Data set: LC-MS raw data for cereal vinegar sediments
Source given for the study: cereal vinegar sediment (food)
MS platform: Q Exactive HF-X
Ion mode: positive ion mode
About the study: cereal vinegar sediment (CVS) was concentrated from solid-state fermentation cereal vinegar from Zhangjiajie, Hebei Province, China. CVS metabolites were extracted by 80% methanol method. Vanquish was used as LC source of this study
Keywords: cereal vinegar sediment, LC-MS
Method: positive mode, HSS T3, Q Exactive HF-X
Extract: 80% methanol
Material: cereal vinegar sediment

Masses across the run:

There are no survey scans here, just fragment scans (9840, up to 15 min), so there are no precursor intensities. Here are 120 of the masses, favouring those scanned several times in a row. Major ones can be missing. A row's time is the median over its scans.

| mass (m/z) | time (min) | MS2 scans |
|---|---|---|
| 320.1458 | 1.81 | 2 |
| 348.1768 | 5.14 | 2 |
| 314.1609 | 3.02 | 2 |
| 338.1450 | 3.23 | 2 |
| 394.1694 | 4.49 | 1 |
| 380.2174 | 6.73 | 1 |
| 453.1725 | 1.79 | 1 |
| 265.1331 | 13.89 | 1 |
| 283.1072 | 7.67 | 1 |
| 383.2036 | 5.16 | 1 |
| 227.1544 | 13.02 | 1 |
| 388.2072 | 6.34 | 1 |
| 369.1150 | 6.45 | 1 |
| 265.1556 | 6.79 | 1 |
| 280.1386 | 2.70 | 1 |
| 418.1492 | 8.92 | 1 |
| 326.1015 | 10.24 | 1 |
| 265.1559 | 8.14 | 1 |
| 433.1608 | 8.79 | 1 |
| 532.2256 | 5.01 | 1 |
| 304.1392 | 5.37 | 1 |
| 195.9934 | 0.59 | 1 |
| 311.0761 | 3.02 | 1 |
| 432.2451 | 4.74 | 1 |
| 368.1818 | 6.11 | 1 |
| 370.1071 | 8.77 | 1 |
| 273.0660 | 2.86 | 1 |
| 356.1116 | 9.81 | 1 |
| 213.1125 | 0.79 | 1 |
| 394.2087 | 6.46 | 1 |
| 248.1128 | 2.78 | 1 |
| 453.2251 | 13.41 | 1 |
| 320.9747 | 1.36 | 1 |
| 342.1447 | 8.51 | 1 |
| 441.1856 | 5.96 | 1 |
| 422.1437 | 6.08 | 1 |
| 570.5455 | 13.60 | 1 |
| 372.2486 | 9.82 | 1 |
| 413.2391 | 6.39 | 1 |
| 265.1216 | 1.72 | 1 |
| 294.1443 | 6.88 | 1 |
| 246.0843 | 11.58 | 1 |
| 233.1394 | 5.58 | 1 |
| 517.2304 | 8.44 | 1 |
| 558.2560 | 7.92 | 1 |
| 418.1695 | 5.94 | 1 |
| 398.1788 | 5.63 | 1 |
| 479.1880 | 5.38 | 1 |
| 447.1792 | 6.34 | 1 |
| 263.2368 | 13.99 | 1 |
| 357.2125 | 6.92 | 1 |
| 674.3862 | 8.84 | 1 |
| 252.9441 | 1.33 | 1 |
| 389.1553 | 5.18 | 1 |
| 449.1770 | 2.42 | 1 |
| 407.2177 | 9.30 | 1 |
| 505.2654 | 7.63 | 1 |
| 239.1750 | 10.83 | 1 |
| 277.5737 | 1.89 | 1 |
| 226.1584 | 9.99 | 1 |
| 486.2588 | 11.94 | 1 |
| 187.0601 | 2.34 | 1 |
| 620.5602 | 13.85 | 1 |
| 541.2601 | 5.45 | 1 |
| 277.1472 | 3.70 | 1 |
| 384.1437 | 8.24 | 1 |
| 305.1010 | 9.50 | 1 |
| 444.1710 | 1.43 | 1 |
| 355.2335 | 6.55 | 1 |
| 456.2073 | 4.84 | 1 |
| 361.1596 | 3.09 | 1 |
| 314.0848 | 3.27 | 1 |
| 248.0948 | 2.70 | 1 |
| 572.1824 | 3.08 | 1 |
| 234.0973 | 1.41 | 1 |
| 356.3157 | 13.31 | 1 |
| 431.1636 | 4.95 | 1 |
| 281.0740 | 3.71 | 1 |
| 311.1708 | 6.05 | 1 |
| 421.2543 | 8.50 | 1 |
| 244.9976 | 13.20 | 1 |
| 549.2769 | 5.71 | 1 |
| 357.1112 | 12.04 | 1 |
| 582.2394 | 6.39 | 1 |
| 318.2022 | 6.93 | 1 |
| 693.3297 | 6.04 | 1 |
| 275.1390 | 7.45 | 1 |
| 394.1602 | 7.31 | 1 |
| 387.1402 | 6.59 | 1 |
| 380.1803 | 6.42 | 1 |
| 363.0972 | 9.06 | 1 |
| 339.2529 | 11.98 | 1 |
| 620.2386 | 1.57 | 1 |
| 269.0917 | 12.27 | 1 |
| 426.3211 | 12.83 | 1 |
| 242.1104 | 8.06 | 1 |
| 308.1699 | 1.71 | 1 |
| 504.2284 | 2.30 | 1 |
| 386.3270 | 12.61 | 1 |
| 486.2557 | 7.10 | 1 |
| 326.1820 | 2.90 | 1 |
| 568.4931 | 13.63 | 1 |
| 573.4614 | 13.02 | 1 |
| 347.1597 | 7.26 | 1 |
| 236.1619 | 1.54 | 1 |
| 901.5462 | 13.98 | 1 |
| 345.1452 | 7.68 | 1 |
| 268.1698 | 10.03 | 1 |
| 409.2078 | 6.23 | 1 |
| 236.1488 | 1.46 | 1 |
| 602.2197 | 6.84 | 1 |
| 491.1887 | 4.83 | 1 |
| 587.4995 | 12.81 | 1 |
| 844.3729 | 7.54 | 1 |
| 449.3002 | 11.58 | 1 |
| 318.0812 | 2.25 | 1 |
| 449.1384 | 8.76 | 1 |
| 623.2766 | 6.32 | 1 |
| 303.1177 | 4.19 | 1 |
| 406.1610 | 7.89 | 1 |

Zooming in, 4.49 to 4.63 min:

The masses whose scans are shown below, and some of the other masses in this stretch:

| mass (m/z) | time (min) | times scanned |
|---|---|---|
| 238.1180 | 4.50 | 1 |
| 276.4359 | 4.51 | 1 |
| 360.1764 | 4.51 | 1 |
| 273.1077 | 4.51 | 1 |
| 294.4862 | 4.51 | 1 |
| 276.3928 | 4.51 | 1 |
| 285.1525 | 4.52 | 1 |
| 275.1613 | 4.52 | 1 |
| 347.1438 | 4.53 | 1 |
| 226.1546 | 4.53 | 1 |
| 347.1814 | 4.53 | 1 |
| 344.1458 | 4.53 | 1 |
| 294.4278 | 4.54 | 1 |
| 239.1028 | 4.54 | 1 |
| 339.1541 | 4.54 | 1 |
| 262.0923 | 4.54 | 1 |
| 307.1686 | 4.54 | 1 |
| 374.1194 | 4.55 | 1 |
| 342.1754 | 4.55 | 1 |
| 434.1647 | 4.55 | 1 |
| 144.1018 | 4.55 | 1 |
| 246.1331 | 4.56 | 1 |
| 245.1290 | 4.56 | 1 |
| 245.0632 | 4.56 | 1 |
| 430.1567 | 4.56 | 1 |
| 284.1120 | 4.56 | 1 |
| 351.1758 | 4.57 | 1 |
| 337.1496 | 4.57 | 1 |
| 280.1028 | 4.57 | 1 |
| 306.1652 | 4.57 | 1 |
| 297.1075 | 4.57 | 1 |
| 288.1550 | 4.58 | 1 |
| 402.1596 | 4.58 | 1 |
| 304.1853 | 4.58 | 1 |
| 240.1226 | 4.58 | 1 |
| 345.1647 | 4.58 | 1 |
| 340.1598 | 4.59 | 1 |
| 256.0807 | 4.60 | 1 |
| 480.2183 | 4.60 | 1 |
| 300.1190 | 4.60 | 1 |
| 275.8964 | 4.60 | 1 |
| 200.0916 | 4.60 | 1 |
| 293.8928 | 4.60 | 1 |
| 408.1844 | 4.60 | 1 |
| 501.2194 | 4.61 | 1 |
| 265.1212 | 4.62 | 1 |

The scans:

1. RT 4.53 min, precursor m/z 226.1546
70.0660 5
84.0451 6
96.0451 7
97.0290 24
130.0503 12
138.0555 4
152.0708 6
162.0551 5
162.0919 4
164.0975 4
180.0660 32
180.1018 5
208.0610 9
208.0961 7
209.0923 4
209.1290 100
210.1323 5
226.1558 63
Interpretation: Ion C11H20N3O2+, likely [M+H]+ of C11H19N3O2; structure open. Class: Carboxylic acids and derivatives. A better scan would help confirm this.
Peak formulas, by exact mass:
  m/z 226.1558 C11H20N3O2+ precursor
  m/z 209.1290 C11H17N2O2+ (NH3 lost)
  m/z 180.1018 C10H14NO2+ (CH6N2 lost)
  m/z 152.0708 C8H10NO2+ (C3H10N2 lost)
  m/z 138.0555 C7H8NO2+ (C4H12N2 lost)
  m/z 97.0290 C5H5O2+ (C6H15N3 lost)
  m/z 96.0451 C5H6NO+ (C6H14N2O lost)
  m/z 84.0451 C4H6NO+ (C7H14N2O lost)
  m/z 70.0660 C4H8N+ (C7H12N2O2 lost)
Chance of each structure for C11H19N3O2 [M+H]+:
  36% NCCCCC1NC(=O)C2CCCN2C1=O
  64% something else

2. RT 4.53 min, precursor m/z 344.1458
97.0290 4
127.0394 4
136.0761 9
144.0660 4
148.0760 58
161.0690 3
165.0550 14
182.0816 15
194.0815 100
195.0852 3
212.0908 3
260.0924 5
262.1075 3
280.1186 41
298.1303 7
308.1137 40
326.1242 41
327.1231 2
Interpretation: Small ions: 148.0760 C9H10NO+, 136.0761 C8H10NO+. No formula scored well. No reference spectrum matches.

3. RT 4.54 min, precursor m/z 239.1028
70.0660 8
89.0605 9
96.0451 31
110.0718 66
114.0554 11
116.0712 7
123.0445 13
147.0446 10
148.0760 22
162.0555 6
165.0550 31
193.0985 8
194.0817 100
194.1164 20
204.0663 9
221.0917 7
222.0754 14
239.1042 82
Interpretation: Ion C11H15N2O4+, likely [M+H]+ of C11H14N2O4; structure open. Class: Carboxylic acids and derivatives.
Peak formulas, by exact mass:
  m/z 239.1042 C11H15N2O4+ precursor
  m/z 204.0663 C11H10NO3+ (H2O + NH3 lost)
  m/z 194.0817 C10H12NO3+ (CH3NO lost)
  m/z 193.0985 C10H13N2O2+ (CH2O2 lost)
  m/z 165.0550 C9H9O3+ (C2H6N2O lost)
  m/z 162.0555 C9H8NO2+ (C2H7NO2 lost)
  m/z 148.0760 C9H10NO+ (C2H5NO3 lost)
  m/z 147.0446 C9H7O2+ (C2H8N2O2 lost)
  m/z 123.0445 C7H7O2+ (C4H8N2O2 lost)
  m/z 116.0712 C5H10NO2+ (C6H5NO2 lost)
  m/z 114.0554 C5H8NO2+ (C6H7NO2 lost)
  m/z 96.0451 C5H6NO+ (C6H9NO3 lost)
  m/z 89.0605 C4H9O2+ (C7H6N2O2 lost)
  m/z 70.0660 C4H8N+ (C7H7NO4 lost)

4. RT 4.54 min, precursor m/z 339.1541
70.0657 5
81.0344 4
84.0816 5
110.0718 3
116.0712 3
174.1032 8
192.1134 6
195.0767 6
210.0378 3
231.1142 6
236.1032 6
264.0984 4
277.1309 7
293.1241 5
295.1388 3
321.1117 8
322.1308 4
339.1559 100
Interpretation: Small ions: 174.1032 C10H12N3+, 116.0712 C5H10NO2+, 110.0718 C5H8N3+, 84.0816 C5H10N+, 81.0344 C5H5O+, 70.0657 C4H8N+. Commonly read as 110.0718 (histidine immonium), 84.0816 (lysine or pipecolate immonium), 70.0657 (proline immonium), though other structures fit. No formula scored well. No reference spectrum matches.

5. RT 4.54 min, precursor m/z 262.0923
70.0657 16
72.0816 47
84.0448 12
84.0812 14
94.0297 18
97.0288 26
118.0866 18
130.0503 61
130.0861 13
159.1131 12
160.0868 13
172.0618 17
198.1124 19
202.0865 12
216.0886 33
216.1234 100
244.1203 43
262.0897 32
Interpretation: Best ion formula, uncertain: C10H16NO7+.
Peak formulas, by exact mass:
  m/z 216.0886 C9H14NO5+ (CH2O2 lost)
  m/z 172.0618 C7H10NO4+ (C3H6O3 lost)
  m/z 130.0861 C6H12NO2+ (C4H4O5 lost)
  m/z 130.0503 C5H8NO3+ (C5H8O4 lost)
  m/z 118.0866 C5H12NO2+ (C5H4O5 lost)
  m/z 97.0288 C5H5O2+ (C5H11NO5 lost)
  m/z 94.0297 C5H4NO+ (C5H12O6 lost)
  m/z 84.0812 C5H10N+ (C5H6O7 lost)
  m/z 84.0448 C4H6NO+ (C6H10O6 lost)
  m/z 72.0816 C4H10N+ (C6H6O7 lost)
  m/z 70.0657 C4H8N+ (C6H8O7 lost)

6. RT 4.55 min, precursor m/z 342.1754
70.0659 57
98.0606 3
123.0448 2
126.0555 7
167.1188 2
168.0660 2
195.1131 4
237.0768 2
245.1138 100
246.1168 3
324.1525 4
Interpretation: Small ions: 126.0555 C6H8NO2+, 70.0659 C4H8N+. Commonly read as 70.0659 (proline immonium), though other structures fit. No formula scored well. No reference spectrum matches.

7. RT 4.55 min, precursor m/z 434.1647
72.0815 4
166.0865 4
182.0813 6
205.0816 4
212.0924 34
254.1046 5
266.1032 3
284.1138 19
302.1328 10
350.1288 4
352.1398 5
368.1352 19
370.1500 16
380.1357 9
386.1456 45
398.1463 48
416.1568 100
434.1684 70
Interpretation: Mass differences fit H2O to 416.1568, 2 H2O to 398.1463, CH2O2 + H2O to 370.1500. No formula scored well. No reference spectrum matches.

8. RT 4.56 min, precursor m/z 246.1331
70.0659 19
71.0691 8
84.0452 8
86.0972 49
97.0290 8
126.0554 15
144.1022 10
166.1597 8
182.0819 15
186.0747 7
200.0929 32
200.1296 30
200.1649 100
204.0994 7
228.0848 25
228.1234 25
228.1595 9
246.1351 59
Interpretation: The ion is C11H20NO5+. Class: Carboxylic acids and derivatives.
Peak formulas, by exact mass:
  m/z 246.1351 C11H20NO5+ precursor
  m/z 228.1234 C11H18NO4+ (H2O lost)
  m/z 200.1296 C10H18NO3+ (CH2O2 lost)
  m/z 200.0929 C9H14NO4+ (C2H6O lost)
  m/z 182.0819 C9H12NO3+
  m/z 144.1022 C7H14NO2+ (C4H6O3 lost)
  m/z 126.0554 C6H8NO2+ (C5H12O3 lost)
  m/z 97.0290 C5H5O2+ (C6H15NO3 lost)
  m/z 86.0972 C5H12N+ (C6H8O5 lost)
  m/z 84.0452 C4H6NO+ (C7H14O4 lost)
  m/z 70.0659 C4H8N+ (C7H12O5 lost)

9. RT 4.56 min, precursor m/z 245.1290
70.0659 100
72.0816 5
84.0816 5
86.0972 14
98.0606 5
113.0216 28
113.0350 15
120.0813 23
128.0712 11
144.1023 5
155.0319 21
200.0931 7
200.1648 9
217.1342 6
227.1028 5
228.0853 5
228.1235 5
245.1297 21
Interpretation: [M+H]+ of C14H16N2O2; a weak lead is cyclo(L-Phe-D-Pro), O=C1NC(Cc2ccccc2)C(=O)N2CCCC12 or something close to it. Class: Carboxylic acids and derivatives.
Peak formulas, by exact mass:
  m/z 245.1297 C14H17N2O2+ precursor
  m/z 217.1342 C13H17N2O+ (CO lost)
  m/z 128.0712 C6H10NO2+ (C8H7N lost)
  m/z 120.0813 C8H10N+ (C6H7NO2 lost)
  m/z 113.0350 C4H5N2O2+ (C10H12 lost)
  m/z 98.0606 C5H8NO+ (C9H9NO lost)
  m/z 86.0972 C5H12N+ (C9H5NO2 lost)
  m/z 84.0816 C5H10N+ (C9H7NO2 lost)
  m/z 72.0816 C4H10N+ (C10H7NO2 lost)
  m/z 70.0659 C4H8N+ (C10H9NO2 lost)
Chance of each structure for C14H16N2O2 [M+H]+:
  32% cyclo(L-Phe-D-Pro), O=C1NC(Cc2ccccc2)C(=O)N2CCCC12
  68% something else

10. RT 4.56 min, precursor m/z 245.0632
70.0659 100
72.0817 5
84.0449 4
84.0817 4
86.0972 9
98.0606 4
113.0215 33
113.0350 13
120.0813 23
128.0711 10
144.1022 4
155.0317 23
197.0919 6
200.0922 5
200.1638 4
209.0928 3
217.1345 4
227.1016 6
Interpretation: Mass differences fit C5H8O4 to 113.0215. Small ions: 113.0350 C4H5N2O2+. No formula scored well. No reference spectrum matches.

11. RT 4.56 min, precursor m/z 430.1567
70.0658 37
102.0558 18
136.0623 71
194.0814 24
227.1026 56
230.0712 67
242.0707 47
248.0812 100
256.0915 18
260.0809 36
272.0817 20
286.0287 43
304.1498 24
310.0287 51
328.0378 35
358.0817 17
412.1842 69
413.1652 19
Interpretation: Small ions: 136.0623 C5H6N5+, 102.0558 C4H8NO2+, 70.0658 C4H8N+. Commonly read as 136.0623 (protonated adenine), 70.0658 (proline immonium), though other structures fit. No formula scored well. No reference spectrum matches.

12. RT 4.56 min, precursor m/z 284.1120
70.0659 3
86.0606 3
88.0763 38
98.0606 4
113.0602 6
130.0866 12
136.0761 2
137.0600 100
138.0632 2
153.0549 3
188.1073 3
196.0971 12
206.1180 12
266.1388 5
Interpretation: [M+H]+ of C13H17NO6; a weak lead is COc1cc(CNC(COC(C)=O)C(=O)O)ccc1O or something close to it.
Peak formulas, by exact mass:
  m/z 206.1180 C12H16NO2+ (CH2O4 lost)
  m/z 196.0971 C10H14NO3+ (C3H4O3 lost)
  m/z 137.0600 C8H9O2+ (C5H9NO4 lost)
  m/z 130.0866 C6H12NO2+ (C7H6O4 lost)
  m/z 113.0602 C6H9O2+ (C7H9NO4 lost)
  m/z 98.0606 C5H8NO+ (C8H10O5 lost)
  m/z 88.0763 C4H10NO+ (C9H8O5 lost)
Chance of each structure for C13H17NO6 [M+H]+:
  5% COc1cc(CNC(COC(C)=O)C(=O)O)ccc1O
  5% O=C(O)CCC(NCCc1ccc(O)c(O)c1)C(=O)O (in silico)
  90% something else

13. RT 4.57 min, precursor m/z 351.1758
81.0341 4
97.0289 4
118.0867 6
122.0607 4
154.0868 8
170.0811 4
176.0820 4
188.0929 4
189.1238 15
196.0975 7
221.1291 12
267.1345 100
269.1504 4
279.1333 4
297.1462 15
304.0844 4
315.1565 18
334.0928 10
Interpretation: Ion C14H27N2O8+, likely [M+H]+ of C14H26N2O8; structure open. Class: Carboxylic acids and derivatives.
Peak formulas, by exact mass:
  m/z 315.1565 C14H23N2O6+ (2 H2O lost)
  m/z 297.1462 C14H21N2O5+ (3 H2O lost)
  m/z 267.1345 C13H19N2O4+
  m/z 221.1291 C12H17N2O2+
  m/z 189.1238 C8H17N2O3+ (C6H10O5 lost)
  m/z 188.0929 C8H14NO4+ (C6H13NO4 lost)
  m/z 154.0868 C8H12NO2+ (C6H15NO6 lost)
  m/z 122.0607 C7H8NO+
  m/z 118.0867 C5H12NO2+
  m/z 97.0289 C5H5O2+
  m/z 81.0341 C5H5O+

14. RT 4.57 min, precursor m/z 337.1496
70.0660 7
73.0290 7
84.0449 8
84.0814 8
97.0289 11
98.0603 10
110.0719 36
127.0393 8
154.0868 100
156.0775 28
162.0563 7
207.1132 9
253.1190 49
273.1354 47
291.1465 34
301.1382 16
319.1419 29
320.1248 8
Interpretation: Mass differences fit CH2O2 to 291.1465, CH2O2 + H2O to 273.1354. Candidate ion formulas, none certain: C15H21N4O5+ 0.78. The first would be C15H20N4O5 as [M+H]+. If C15H21N4O5+: assigned ions: 320.1248 C15H18N3O5+, 319.1419 C15H19N4O4+, 291.1465 C14H19N4O3+, 273.1354 C14H17N4O2+, 253.1190 C12H17N2O4+, 207.1132 C11H15N2O2+, 162.0563 C9H8NO2+, 156.0775 C6H10N3O2+, 154.0868 C8H12NO2+, 127.0393 C6H7O3+, 110.0719 C5H8N3+, 98.0603 C5H8NO+, 97.0289 C5H5O2+, 84.0814 C5H10N+, 84.0449 C4H6NO+, 73.0290 C3H5O2+, 70.0660 C4H8N+. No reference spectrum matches.

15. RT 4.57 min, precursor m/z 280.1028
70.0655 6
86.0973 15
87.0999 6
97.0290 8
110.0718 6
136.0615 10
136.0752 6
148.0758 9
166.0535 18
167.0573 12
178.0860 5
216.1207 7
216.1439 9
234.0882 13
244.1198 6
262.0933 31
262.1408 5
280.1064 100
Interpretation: Mass differences fit H2O to 262.0933. Small ions: 167.0573 C6H7N4O2+, 110.0718 C5H8N3+, 97.0290 C5H5O2+, 86.0973 C5H12N+, 70.0655 C4H8N+. Commonly read as 110.0718 (histidine immonium), 86.0973 (leucine or isoleucine immonium), 70.0655 (proline immonium), though other structures fit. No formula scored well. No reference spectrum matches.

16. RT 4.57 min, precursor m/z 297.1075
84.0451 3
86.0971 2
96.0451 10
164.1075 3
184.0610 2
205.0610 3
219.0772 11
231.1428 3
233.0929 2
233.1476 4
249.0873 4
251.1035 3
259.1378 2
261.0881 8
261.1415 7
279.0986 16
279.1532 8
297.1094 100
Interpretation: Mass differences fit H2O to 279.0986, 2 H2O to 261.0881, CH2O2 to 251.1035, CH2O2 + H2O to 233.0929. Candidate ion formulas, none certain: C13H17N2O6+ 0.66. The first would be C13H16N2O6 as [M+H]+. If C13H17N2O6+: assigned ions: 279.0986 C13H15N2O5+, 261.0881 C13H13N2O4+, 251.1035 C12H15N2O4+, 249.0873 C12H13N2O4+, 233.0929 C12H13N2O3+, 219.0772 C11H11N2O3+, 205.0610 C10H9N2O3+, 184.0610 C8H10NO4+, 164.1075 C10H14NO+, 96.0451 C5H6NO+, 86.0971 C5H12N+, 84.0451 C4H6NO+. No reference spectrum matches.

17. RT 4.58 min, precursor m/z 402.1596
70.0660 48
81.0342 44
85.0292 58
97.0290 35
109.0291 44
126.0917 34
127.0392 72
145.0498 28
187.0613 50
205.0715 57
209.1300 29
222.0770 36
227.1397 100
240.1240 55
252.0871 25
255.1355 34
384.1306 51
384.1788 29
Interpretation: Best ion formula, uncertain: C14H28NO12+.
Peak formulas, by exact mass:
  m/z 252.0871 C12H14NO5+
  m/z 240.1240 C12H18NO4+
  m/z 222.0770 C11H12NO4+
  m/z 205.0715 C8H13O6+ (C6H15NO6 lost)
  m/z 187.0613 C8H11O5+
  m/z 145.0498 C6H9O4+
  m/z 127.0392 C6H7O3+
  m/z 109.0291 C6H5O2+
  m/z 97.0290 C5H5O2+
  m/z 85.0292 C4H5O2+
  m/z 81.0342 C5H5O+

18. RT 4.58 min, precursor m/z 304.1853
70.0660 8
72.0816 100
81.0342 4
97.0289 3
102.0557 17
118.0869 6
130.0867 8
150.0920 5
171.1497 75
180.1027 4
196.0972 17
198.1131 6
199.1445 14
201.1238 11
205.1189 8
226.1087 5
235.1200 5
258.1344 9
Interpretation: Ion C13H26N3O5+, likely [M+H]+ of C13H25N3O5; structure open.
Peak formulas, by exact mass:
  m/z 258.1344 C12H20NO5+ (CH6N2 lost)
  m/z 226.1087 C11H16NO4+
  m/z 205.1189 C8H17N2O4+ (C5H9NO lost)
  m/z 201.1238 C9H17N2O3+ (C4H9NO2 lost)
  m/z 199.1445 C10H19N2O2+ (C3H7NO3 lost)
  m/z 198.1131 C10H16NO3+ (C3H10N2O2 lost)
  m/z 196.0972 C10H14NO3+
  m/z 180.1027 C10H14NO2+
  m/z 171.1497 C9H19N2O+ (C4H7NO4 lost)
  m/z 150.0920 C9H12NO+
  m/z 130.0867 C6H12NO2+ (C7H14N2O3 lost)
  m/z 118.0869 C5H12NO2+ (C8H14N2O3 lost)
  m/z 102.0557 C4H8NO2+
  m/z 72.0816 C4H10N+
  m/z 70.0660 C4H8N+

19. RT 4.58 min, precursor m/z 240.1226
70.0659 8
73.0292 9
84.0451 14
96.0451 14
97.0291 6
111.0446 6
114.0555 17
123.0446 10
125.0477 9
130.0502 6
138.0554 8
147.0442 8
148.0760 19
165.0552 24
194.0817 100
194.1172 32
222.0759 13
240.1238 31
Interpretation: [M+H]+ of C12H17NO4; a weak lead is 3-(4-hydroxyphenyl)-2-(2-hydroxypropylamino)propanoic acid, CC(O)CNC(Cc1ccc(O)cc1)C(=O)O or something close to it.
Peak formulas, by exact mass:
  m/z 240.1238 C12H18NO4+ precursor
  m/z 194.0817 C10H12NO3+ (C2H6O lost)
  m/z 165.0552 C9H9O3+ (C3H9NO lost)
  m/z 148.0760 C9H10NO+ (C3H8O3 lost)
  m/z 147.0442 C9H7O2+
  m/z 138.0554 C7H8NO2+ (C5H10O2 lost)
  m/z 130.0502 C5H8NO3+ (C7H10O lost)
  m/z 123.0446 C7H7O2+ (C5H11NO2 lost)
  m/z 114.0555 C5H8NO2+ (C7H10O2 lost)
  m/z 111.0446 C6H7O2+ (C6H11NO2 lost)
  m/z 97.0291 C5H5O2+ (C7H13NO2 lost)
  m/z 96.0451 C5H6NO+ (C7H12O3 lost)
  m/z 84.0451 C4H6NO+ (C8H12O3 lost)
  m/z 73.0292 C3H5O2+ (C9H13NO2 lost)
  m/z 70.0659 C4H8N+ (C8H10O4 lost)
Chance of each structure for C12H17NO4 [M+H]+:
  25% 3-(4-hydroxyphenyl)-2-(2-hydroxypropylamino)propanoic acid, CC(O)CNC(Cc1ccc(O)cc1)C(=O)O
  21% CC(CO)NC(Cc1ccc(O)cc1)C(=O)O
  6% 3-(4-hydroxyphenyl)-2-(3-hydroxypropylamino)propanoic acid, O=C(O)C(Cc1ccc(O)cc1)NCCCO
  48% something else

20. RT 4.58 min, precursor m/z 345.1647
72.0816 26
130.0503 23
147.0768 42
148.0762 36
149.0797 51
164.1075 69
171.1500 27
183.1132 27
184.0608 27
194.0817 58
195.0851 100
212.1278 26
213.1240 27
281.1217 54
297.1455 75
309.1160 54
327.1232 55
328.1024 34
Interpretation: Mass differences fit C5H8O4 to 213.1240, C6H10O5 to 183.1132. Small ions: 171.1500 C9H19N2O+, 164.1075 C10H14NO+, 147.0768 C5H11N2O3+, 130.0503 C5H8NO3+, 72.0816 C4H10N+. No formula scored well. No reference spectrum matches.

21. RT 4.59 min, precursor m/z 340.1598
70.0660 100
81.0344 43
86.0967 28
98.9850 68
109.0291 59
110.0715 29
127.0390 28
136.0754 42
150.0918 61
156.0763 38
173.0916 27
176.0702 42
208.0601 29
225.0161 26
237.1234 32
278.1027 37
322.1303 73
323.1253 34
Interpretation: Best ion formula, uncertain: C13H26NO9+. Another ion of the same compound would help confirm this.
Peak formulas, by exact mass:
  m/z 150.0918 C9H12NO+
  m/z 136.0754 C8H10NO+
  m/z 127.0390 C6H7O3+
  m/z 109.0291 C6H5O2+
  m/z 86.0967 C5H12N+
  m/z 81.0344 C5H5O+
  m/z 70.0660 C4H8N+

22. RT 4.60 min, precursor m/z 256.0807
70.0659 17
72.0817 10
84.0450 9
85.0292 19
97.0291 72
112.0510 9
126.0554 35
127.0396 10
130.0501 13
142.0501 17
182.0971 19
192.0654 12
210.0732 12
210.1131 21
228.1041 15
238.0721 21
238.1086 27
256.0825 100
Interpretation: Best ion formula, uncertain: C11H14NO6+. Another ion of the same compound would help confirm this.
Peak formulas, by exact mass:
  m/z 256.0825 C11H14NO6+ precursor
  m/z 238.0721 C11H12NO5+ (H2O lost)
  m/z 142.0501 C6H8NO3+ (C5H6O3 lost)
  m/z 130.0501 C5H8NO3+ (C6H6O3 lost)
  m/z 127.0396 C6H7O3+ (C5H7NO3 lost)
  m/z 126.0554 C6H8NO2+ (C5H6O4 lost)
  m/z 97.0291 C5H5O2+ (C6H9NO4 lost)
  m/z 85.0292 C4H5O2+ (C7H9NO4 lost)
  m/z 84.0450 C4H6NO+ (C7H8O5 lost)
  m/z 72.0817 C4H10N+ (C7H4O6 lost)
  m/z 70.0659 C4H8N+ (C7H6O6 lost)

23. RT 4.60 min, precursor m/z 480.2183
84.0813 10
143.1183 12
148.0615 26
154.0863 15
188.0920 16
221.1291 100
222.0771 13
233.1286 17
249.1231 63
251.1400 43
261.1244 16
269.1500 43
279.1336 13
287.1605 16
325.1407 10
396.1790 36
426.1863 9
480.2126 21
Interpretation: Small ions: 148.0615 C5H10NO4+, 143.1183 C7H15N2O+, 84.0813 C5H10N+. No formula scored well. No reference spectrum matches.

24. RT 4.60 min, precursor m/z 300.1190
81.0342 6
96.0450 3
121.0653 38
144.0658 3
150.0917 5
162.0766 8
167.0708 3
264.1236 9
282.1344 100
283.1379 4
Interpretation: Small ions: 150.0917 C9H12NO+, 81.0342 C5H5O+. No formula scored well. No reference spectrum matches.

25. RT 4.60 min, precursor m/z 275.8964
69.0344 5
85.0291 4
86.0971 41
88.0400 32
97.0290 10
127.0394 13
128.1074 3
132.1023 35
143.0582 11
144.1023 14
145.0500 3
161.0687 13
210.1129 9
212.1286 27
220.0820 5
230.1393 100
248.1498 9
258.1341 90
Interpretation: No formula scored well. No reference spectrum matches.

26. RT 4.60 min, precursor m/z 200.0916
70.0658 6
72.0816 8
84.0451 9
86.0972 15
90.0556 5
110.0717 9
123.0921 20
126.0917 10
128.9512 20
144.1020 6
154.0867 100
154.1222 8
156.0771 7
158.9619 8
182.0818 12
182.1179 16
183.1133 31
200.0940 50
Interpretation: Best ion formula, uncertain: C9H14NO4+.
Peak formulas, by exact mass:
  m/z 200.0940 C9H14NO4+ precursor
  m/z 182.0818 C9H12NO3+ (H2O lost)
  m/z 154.0867 C8H12NO2+ (CH2O2 lost)
  m/z 144.1020 C7H14NO2+ (C2O2 lost)
  m/z 126.0917 C7H12NO+ (C2H2O3 lost)
  m/z 90.0556 C3H8NO2+ (C6H6O2 lost)
  m/z 86.0972 C5H12N+ (C4H2O4 lost)
  m/z 84.0451 C4H6NO+ (C5H8O3 lost)
  m/z 72.0816 C4H10N+ (C5H4O4 lost)
  m/z 70.0658 C4H8N+ (C5H6O4 lost)

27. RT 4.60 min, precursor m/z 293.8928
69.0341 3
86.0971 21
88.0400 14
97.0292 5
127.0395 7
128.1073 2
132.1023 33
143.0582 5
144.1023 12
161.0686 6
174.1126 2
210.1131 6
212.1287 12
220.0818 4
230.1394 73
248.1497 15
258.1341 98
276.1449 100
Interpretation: Small ions: 88.0400 C3H6NO2+, 86.0971 C5H12N+. Commonly read as 86.0971 (leucine or isoleucine immonium), though other structures fit. No formula scored well. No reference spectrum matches.

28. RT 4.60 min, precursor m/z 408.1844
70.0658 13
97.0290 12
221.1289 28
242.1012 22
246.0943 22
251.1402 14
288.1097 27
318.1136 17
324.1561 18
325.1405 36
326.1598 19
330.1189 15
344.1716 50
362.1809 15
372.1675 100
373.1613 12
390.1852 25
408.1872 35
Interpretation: Mass differences fit CH2O2 to 362.1809. Small ions: 97.0290 C5H5O2+, 70.0658 C4H8N+. No formula scored well. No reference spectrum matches.

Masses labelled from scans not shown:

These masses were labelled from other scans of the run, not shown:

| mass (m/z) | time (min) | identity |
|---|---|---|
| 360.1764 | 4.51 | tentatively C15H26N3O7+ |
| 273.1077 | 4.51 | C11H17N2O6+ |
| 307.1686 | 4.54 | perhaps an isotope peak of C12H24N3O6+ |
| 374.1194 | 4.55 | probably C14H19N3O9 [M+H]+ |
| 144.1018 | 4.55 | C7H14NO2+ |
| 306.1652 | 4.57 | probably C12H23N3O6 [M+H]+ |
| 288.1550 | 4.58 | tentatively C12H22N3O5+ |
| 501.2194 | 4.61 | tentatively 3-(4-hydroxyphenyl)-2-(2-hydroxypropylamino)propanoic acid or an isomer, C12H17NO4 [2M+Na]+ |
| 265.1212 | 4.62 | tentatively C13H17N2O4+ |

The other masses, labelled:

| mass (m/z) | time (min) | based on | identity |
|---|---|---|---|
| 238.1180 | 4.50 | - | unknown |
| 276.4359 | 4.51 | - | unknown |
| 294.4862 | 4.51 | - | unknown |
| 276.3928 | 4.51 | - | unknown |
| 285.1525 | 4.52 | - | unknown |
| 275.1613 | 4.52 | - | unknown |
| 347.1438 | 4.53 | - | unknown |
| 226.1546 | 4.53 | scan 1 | probably C11H19N3O2 [M+H]+ |
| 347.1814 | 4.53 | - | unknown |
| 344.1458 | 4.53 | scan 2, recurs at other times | unknown (perhaps background, or a peak's tail) |
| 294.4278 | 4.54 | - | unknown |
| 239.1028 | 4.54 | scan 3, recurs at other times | probably C11H14N2O4 [M+H]+ (perhaps background, or a peak's tail) |
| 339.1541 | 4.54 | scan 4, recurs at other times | unknown (perhaps background, or a peak's tail) |
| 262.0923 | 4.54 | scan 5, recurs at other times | tentatively C10H16NO7+ (perhaps background, or a peak's tail) |
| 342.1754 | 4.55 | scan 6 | unknown |
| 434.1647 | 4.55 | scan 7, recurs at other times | unknown (perhaps background, or a peak's tail) |
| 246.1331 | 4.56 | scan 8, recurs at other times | C11H20NO5+ (perhaps background, or a peak's tail) |
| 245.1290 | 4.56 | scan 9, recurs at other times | tentatively cyclo(L-Phe-D-Pro) or an isomer, C14H16N2O2 [M+H]+ (perhaps background, or a peak's tail) |
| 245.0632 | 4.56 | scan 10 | unknown |
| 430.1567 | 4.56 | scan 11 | unknown |
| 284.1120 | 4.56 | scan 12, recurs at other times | tentatively COc1cc(CNC(COC(C)=O)C(=O)O)ccc1O or an isomer, C13H17NO6 [M+H]+ (perhaps background, or a peak's tail) |
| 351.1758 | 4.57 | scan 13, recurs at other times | probably C14H26N2O8 [M+H]+ (perhaps background, or a peak's tail) |
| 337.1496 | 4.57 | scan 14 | unknown |
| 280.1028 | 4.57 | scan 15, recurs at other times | unknown (perhaps background, or a peak's tail) |
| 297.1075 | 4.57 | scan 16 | unknown |
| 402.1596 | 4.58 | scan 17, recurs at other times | tentatively C14H28NO12+ (perhaps background, or a peak's tail) |
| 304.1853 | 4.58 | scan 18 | probably C13H25N3O5 [M+H]+ |
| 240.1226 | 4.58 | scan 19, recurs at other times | tentatively 3-(4-hydroxyphenyl)-2-(2-hydroxypropylamino)propanoic acid or an isomer, C12H17NO4 [M+H]+ (perhaps background, or a peak's tail) |
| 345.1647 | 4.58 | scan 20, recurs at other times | unknown (perhaps background, or a peak's tail) |
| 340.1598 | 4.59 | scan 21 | tentatively C13H26NO9+ |
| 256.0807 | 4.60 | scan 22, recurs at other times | tentatively C11H14NO6+ (perhaps background, or a peak's tail) |
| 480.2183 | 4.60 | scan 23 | unknown |
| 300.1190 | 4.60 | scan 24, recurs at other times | unknown (perhaps background, or a peak's tail) |
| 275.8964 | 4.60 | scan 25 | unknown |
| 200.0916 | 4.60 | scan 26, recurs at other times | tentatively C9H14NO4+ (perhaps background, or a peak's tail) |
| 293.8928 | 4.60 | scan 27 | unknown |
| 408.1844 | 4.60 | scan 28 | unknown |